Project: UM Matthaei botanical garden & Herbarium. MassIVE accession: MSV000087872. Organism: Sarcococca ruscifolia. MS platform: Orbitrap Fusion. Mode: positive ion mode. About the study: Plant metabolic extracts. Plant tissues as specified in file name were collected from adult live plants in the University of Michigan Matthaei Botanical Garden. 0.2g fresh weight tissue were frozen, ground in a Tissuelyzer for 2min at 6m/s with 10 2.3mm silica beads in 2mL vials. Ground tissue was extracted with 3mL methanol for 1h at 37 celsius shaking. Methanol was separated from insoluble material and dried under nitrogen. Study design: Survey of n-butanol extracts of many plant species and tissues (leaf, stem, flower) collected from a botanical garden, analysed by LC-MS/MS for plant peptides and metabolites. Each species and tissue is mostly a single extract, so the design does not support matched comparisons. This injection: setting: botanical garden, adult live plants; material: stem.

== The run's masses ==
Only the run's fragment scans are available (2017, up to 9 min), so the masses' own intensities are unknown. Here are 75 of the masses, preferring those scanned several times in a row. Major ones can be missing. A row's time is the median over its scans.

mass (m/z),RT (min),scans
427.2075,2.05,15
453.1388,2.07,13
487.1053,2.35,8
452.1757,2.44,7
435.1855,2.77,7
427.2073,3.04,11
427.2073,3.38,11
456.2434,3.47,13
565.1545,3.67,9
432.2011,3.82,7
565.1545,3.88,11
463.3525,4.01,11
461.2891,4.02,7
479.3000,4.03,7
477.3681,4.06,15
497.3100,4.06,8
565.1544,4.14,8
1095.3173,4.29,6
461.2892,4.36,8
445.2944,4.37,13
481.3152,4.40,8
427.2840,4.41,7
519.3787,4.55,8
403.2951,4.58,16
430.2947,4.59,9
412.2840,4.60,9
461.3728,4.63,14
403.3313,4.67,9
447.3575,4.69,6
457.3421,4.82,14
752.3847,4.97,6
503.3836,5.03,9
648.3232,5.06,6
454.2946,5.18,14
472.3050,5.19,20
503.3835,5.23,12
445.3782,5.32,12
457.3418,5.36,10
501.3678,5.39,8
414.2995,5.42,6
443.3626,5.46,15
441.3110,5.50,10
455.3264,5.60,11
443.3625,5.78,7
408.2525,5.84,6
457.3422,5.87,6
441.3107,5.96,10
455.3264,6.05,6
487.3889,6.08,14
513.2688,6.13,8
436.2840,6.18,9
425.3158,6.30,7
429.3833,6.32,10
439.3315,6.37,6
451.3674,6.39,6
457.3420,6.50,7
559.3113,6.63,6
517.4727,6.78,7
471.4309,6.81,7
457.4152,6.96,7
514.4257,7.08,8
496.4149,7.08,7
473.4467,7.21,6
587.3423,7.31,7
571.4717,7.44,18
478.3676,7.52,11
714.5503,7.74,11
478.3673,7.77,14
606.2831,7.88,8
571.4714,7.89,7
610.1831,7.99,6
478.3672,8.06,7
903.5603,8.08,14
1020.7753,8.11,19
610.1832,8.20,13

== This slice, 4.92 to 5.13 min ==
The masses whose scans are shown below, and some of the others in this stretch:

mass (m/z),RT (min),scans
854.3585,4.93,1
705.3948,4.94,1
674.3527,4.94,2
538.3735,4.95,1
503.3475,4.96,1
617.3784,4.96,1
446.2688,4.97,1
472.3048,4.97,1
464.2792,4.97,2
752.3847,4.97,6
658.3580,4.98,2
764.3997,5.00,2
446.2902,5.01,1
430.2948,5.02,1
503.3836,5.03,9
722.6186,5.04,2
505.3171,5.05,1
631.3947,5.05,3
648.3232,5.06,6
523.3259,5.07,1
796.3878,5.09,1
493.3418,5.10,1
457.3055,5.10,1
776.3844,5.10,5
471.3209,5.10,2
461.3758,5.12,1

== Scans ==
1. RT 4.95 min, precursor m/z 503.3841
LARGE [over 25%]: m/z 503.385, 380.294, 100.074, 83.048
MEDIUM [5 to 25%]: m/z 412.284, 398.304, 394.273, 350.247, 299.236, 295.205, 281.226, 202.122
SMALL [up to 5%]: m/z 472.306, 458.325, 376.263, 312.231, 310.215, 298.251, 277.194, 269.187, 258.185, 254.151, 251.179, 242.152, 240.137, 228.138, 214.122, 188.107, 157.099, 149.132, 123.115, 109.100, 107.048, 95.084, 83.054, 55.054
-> Composition C30H51N2O4+; not identified further.

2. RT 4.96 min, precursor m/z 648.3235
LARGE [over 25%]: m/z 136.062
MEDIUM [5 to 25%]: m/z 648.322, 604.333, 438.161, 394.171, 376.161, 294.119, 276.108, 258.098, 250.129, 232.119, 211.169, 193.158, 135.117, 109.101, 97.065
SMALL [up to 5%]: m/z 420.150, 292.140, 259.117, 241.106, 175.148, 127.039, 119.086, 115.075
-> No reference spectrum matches. Candidate ion formulas, none certain: C31H46N5O10+, score 0.10. Neutral losses: CO2 to 604.333. Low-mass fragments fit 136.062 C5H6N5+, 135.117 C10H15+, 109.101 C8H13+, 97.065 C6H9O+. Commonly read as 136.062 (protonated adenine), though other structures fit.

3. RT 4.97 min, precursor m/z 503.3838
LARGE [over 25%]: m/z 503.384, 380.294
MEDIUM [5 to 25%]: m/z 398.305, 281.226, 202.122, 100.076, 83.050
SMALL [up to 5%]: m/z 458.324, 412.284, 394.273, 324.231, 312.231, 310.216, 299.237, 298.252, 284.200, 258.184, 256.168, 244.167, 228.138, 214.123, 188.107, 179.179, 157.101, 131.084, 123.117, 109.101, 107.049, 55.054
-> Composition C30H51N2O4+; not identified further.

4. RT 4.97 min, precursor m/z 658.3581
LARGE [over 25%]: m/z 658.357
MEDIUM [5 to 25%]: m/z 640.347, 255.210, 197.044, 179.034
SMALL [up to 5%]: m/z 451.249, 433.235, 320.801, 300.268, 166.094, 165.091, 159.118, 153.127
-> Ion formula probably C36H52NO10+. Confidence 0.65.
Annotated peaks:
  165.091 C10H13O2+
  179.034 C9H7O4+
  197.044 C9H9O5+
  255.210 C19H27+
  300.268 C21H34N+
  640.347 C36H50NO9+ (H2O lost)
  658.357 C36H52NO10+ precursor
Ranked candidates for C36H51NO10 [M+H]+:
  Veratroylzygadenine, COc1ccc(C(=O)OC2CCC3(C)C4CCC5C6(O)C(O)C(O)C7C(CN8CC(C)CCC8C7(C)O)C6CC53OC24O)cc1OC 0.27
  COc1cc(C(=O)OC2CCC3(C)C4CCC5C6(O)C(O)C(O)C7C(CN8CC(C)CCC8C7(C)O)C6CC53OCC24O)ccc1O 0.05
  COc1ccc(C(=O)OC2CCC3(C)C4CC(O)C5C6(O)CC(O)C7C(CN8CC(C)CCC8C7(C)O)C6CC53OC24O)cc1OC 0.04
  none of these 0.64

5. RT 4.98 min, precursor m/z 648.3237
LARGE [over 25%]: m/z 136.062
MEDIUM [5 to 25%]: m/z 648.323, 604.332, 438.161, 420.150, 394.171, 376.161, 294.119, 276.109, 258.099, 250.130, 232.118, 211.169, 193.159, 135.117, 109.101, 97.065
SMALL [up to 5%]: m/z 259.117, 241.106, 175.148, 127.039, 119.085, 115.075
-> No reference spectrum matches. No confident formula. Low-mass fragments fit 136.062 C5H6N5+, 135.117 C10H15+, 109.101 C8H13+, 97.065 C6H9O+. Commonly read as 136.062 (protonated adenine), though other structures fit.

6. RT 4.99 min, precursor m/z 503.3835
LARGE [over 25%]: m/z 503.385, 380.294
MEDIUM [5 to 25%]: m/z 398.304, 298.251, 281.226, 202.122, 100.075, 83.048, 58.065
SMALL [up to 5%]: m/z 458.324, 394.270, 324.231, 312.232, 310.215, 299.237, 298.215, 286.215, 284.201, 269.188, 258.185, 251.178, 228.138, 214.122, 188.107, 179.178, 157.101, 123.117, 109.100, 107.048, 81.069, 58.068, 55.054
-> Composition C30H51N2O4+; not identified further.

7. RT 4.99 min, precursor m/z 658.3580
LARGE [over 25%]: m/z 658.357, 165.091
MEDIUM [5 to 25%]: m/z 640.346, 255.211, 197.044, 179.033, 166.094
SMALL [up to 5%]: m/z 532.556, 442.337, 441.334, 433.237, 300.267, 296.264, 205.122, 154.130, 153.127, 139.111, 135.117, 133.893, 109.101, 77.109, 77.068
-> Ion formula probably C36H52NO10+. Confidence 0.65.
Annotated peaks:
  109.101 C8H13+
  135.117 C10H15+
  139.111 C9H15O+
  153.127 C10H17O+
  165.091 C10H13O2+
  179.033 C9H7O4+
  197.044 C9H9O5+
  205.122 C13H17O2+
  255.211 C19H27+
  433.237 C28H33O4+
  640.346 C36H50NO9+ (H2O lost)
  658.357 C36H52NO10+ precursor

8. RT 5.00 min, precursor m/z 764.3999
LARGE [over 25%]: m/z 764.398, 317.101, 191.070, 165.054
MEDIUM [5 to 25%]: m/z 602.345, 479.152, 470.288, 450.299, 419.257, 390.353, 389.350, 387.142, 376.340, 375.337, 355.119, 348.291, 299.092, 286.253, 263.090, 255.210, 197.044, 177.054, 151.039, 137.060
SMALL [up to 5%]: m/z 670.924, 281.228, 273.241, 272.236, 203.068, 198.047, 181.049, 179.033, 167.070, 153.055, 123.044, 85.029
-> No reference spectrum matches. No confident formula. Low-mass fragments fit 167.070 C9H11O3+, 153.055 C8H9O3+, 137.060 C8H9O2+, 123.044 C7H7O2+, 85.029 C4H5O2+.

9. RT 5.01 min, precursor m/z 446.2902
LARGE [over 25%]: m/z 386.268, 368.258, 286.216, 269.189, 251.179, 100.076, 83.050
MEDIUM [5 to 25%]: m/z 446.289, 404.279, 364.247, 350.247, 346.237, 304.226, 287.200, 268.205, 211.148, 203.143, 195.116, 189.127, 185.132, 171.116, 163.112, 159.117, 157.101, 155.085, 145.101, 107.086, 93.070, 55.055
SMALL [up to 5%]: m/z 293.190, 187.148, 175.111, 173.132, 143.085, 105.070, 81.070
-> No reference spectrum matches. Candidate ion formulas, none certain: C26H40NO5+, score 0.71. If C26H40NO5+: fragments: 404.279 C24H38NO4+, 386.268 C24H36NO3+, 368.258 C24H34NO2+, 364.247 C21H34NO4+, 350.247 C24H32NO+, 346.237 C21H32NO3+, 304.226 C19H30NO2+, 287.200 C19H27O2+, 286.216 C19H28NO+, 269.189 C19H25O+, 268.205 C19H26N+, 251.179 C19H23+, 211.148 C16H19+, 203.143 C14H19O+, 195.116 C15H15+, 189.127 C13H17O+, 185.132 C14H17+, 175.111 C12H15O+, 173.132 C13H17+, 171.116 C13H15+, 163.112 C11H15O+, 159.117 C12H15+, 157.101 C12H13+, 155.085 C12H11+, 145.101 C11H13+, 143.085 C11H11+, 107.086 C8H11+, 105.070 C8H9+, 100.076 C5H10NO+, 93.070 C7H9+, 83.050 C5H7O+, 81.070 C6H9+, 55.055 C4H7+.

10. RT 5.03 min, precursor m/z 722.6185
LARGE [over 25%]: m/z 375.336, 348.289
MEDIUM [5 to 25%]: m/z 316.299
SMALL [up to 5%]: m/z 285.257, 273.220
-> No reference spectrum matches. Candidate ion formulas, none certain: C46H80N3O3+, score 0.63. Top candidate: [M+H]+ of C46H79N3O3. If C46H80N3O3+: fragment formulas: 375.336 C24H43N2O+, 348.289 C22H38NO2+, 316.299 C22H38N+, 285.257 C21H33+, 273.220 C19H29O+.

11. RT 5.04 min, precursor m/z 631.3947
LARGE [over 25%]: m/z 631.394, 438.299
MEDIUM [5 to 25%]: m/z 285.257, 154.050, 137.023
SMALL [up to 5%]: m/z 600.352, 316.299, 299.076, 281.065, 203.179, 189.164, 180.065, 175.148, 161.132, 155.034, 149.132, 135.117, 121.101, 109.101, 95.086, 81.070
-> Ion formula probably C35H55N2O8+. Confidence 0.51.
Annotated peaks:
  121.101 C9H13+
  137.023 C7H5O3+
  154.050 C7H8NO3+
  180.065 C9H10NO3+
  281.065 C13H13O7+
  285.257 C21H33+
  299.076 C13H15O8+
  316.299 C22H38N+
  438.299 C28H40NO3+
  600.352 C34H50NO8+ (CH5N lost)
  631.394 C35H55N2O8+ precursor

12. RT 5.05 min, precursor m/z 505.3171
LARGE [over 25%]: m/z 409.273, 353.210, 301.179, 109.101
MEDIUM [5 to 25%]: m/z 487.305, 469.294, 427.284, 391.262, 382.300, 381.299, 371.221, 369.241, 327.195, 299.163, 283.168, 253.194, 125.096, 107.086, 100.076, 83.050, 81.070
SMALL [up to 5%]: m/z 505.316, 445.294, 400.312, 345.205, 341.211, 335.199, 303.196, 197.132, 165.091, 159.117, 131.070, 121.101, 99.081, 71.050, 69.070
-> Composition C29H45O7+; not identified further. Confidence 0.98. Likely class: Steroids and steroid derivatives.
Annotated peaks:
  71.050 C4H7O+
  81.070 C6H9+
  83.050 C5H7O+
  99.081 C6H11O+
  107.086 C8H11+
  109.101 C8H13+
  125.096 C8H13O+
  131.070 C6H11O3+
  197.132 C15H17+
  301.179 C19H25O3+
  327.195 C21H27O3+
  341.211 C22H29O3+
  369.241 C24H33O3+
  371.221 C23H31O4+
  381.299 C23H41O4+
  391.262 C27H35O2+
  409.273 C27H37O3+
  427.284 C27H39O4+ (C2H6O3 lost)
  469.294 C29H41O5+ (2 H2O lost)
  487.305 C29H43O6+ (H2O lost)
  505.316 C29H45O7+ precursor

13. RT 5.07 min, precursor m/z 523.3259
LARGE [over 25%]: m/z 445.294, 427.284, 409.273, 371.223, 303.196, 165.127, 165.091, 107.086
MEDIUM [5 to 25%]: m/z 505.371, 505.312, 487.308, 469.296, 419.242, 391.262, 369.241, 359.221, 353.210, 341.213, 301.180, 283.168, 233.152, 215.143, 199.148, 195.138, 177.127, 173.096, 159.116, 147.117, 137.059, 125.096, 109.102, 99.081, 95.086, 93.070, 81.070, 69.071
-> [M+H]+ of C29H46O8; a weak lead is 20-Hydroxyecdysone 22-acetate, CC(=O)OC(CCC(C)(C)O)C(C)(O)C1CCC2(O)C3=CC(=O)C4CC(O)C(O)CC4(C)C3CCC12C or something close to it. Confidence 0.51. Likely class: Steroids and steroid derivatives.
Annotated peaks:
  69.071 C5H9+
  81.070 C6H9+
  93.070 C7H9+
  95.086 C7H11+
  99.081 C6H11O+
  107.086 C8H11+
  109.102 C8H13+
  125.096 C8H13O+
  147.117 C11H15+
  159.116 C12H15+
  165.091 C10H13O2+
  165.127 C11H17O+
  173.096 C12H13O+
  177.127 C12H17O+
  195.138 C12H19O2+
  199.148 C15H19+
  215.143 C15H19O+
  233.152 C15H21O2+
  283.168 C19H23O2+
  301.180 C19H25O3+
  303.196 C19H27O3+
  359.221 C22H31O4+
  391.262 C27H35O2+
  409.273 C27H37O3+
  419.242 C24H35O6+
  427.284 C27H39O4+
  445.294 C27H41O5+ (C2H6O3 lost)
  469.296 C29H41O5+ (3 H2O lost)
Ranked candidates for C29H46O8 [M+H]+:
  20-Hydroxyecdysone 22-acetate, CC(=O)OC(CCC(C)(C)O)C(C)(O)C1CCC2(O)C3=CC(=O)C4CC(O)C(O)CC4(C)C3CCC12C 0.41
  3-O-Acetyl-20-hydroxyecdysone, CC(=O)OC1CC2C(=O)C=C3C(CCC4(C)C(C(C)(O)C(O)CCC(C)(C)O)CCC34O)C2(C)CC1O 0.05
  Viticosterone E, CC(=O)OC(C)(C)CCC(O)C(C)(O)C1CCC2(O)C3=CC(=O)C4CC(O)C(O)CC4(C)C3CCC12C 0.05
  2-O-Acetyl-20-hydroxyecdysone, CC(=O)OC1CC2(C)C(CC1O)C(=O)C=C1C2CCC2(C)C(C(C)(O)C(O)CCC(C)(C)O)CCC12O 0.03
  none of these 0.46

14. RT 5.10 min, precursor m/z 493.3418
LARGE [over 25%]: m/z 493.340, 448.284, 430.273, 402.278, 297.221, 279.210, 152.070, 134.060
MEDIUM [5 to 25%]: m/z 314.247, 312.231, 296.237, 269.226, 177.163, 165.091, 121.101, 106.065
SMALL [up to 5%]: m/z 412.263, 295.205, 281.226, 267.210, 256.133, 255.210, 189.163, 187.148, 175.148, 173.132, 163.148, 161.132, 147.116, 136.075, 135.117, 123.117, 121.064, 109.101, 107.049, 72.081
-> Likely formula C31H44N2O3 ([M+H]+, ion C31H45N2O3+). Confidence 0.73.
Annotated peaks:
  106.065 C7H8N+
  109.101 C8H13+
  121.101 C9H13+
  134.060 C8H8NO+
  152.070 C8H10NO2+
  165.091 C10H13O2+
  177.163 C13H21+
  269.226 C20H29+
  279.210 C21H27+
  296.237 C21H30N+
  297.221 C21H29O+
  312.231 C21H30NO+
  314.247 C21H32NO+
  402.278 C28H36NO+ (C3H9NO2 lost)
  430.273 C29H36NO2+
  448.284 C29H38NO3+ (C2H7N lost)
  493.340 C31H45N2O3+ precursor

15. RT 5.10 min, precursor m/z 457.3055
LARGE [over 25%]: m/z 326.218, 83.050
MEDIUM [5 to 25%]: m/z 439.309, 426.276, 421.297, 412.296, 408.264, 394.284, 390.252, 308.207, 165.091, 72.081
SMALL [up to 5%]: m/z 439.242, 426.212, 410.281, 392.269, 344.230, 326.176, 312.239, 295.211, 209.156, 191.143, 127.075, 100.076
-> Ion formula probably C27H41N2O4+. Confidence 0.57.
Annotated peaks:
  72.081 C4H10N+
  83.050 C5H7O+
  165.091 C10H13O2+

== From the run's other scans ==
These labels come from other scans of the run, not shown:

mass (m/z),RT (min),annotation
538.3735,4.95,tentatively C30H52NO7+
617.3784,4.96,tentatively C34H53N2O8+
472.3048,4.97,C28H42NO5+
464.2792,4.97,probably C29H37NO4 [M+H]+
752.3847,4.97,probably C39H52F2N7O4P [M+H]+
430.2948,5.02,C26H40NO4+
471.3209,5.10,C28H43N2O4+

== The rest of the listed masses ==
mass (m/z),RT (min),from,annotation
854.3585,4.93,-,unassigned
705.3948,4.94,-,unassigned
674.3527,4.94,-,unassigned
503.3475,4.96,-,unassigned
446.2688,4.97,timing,probably [M+H-H2O]+ of the molecule that gives 464.2792 (C29H37NO4)
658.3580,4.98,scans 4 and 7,tentatively C36H52NO10+
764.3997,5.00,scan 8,unassigned
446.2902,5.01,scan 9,unassigned
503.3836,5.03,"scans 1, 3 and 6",probably C30H51N2O4+
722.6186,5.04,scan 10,unassigned
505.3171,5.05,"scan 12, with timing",probably [M+H-H2O]+ of the molecule that gives 523.3259 (tentatively 20-Hydroxyecdysone 22-acetate or an isomer)
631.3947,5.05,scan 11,tentatively C35H55N2O8+
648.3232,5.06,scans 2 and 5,unassigned
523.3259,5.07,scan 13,"tentatively 20-Hydroxyecdysone 22-acetate or an isomer, C29H46O8 [M+H]+"
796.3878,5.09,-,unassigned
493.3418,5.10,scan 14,probably C31H44N2O3 [M+H]+
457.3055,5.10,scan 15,tentatively C27H41N2O4+
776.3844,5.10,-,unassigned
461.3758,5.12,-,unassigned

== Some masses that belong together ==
- At 4.97 min, 2 masses probably come from one molecule, C29H37NO4: 464.2792 [M+H]+ and 446.2688 [M+H-H2O]+.
- At 5.07 min, 2 masses probably come from one molecule, tentatively 20-Hydroxyecdysone 22-acetate or an isomer (C29H46O8): 523.3259 [M+H]+ and 505.3171 [M+H-H2O]+.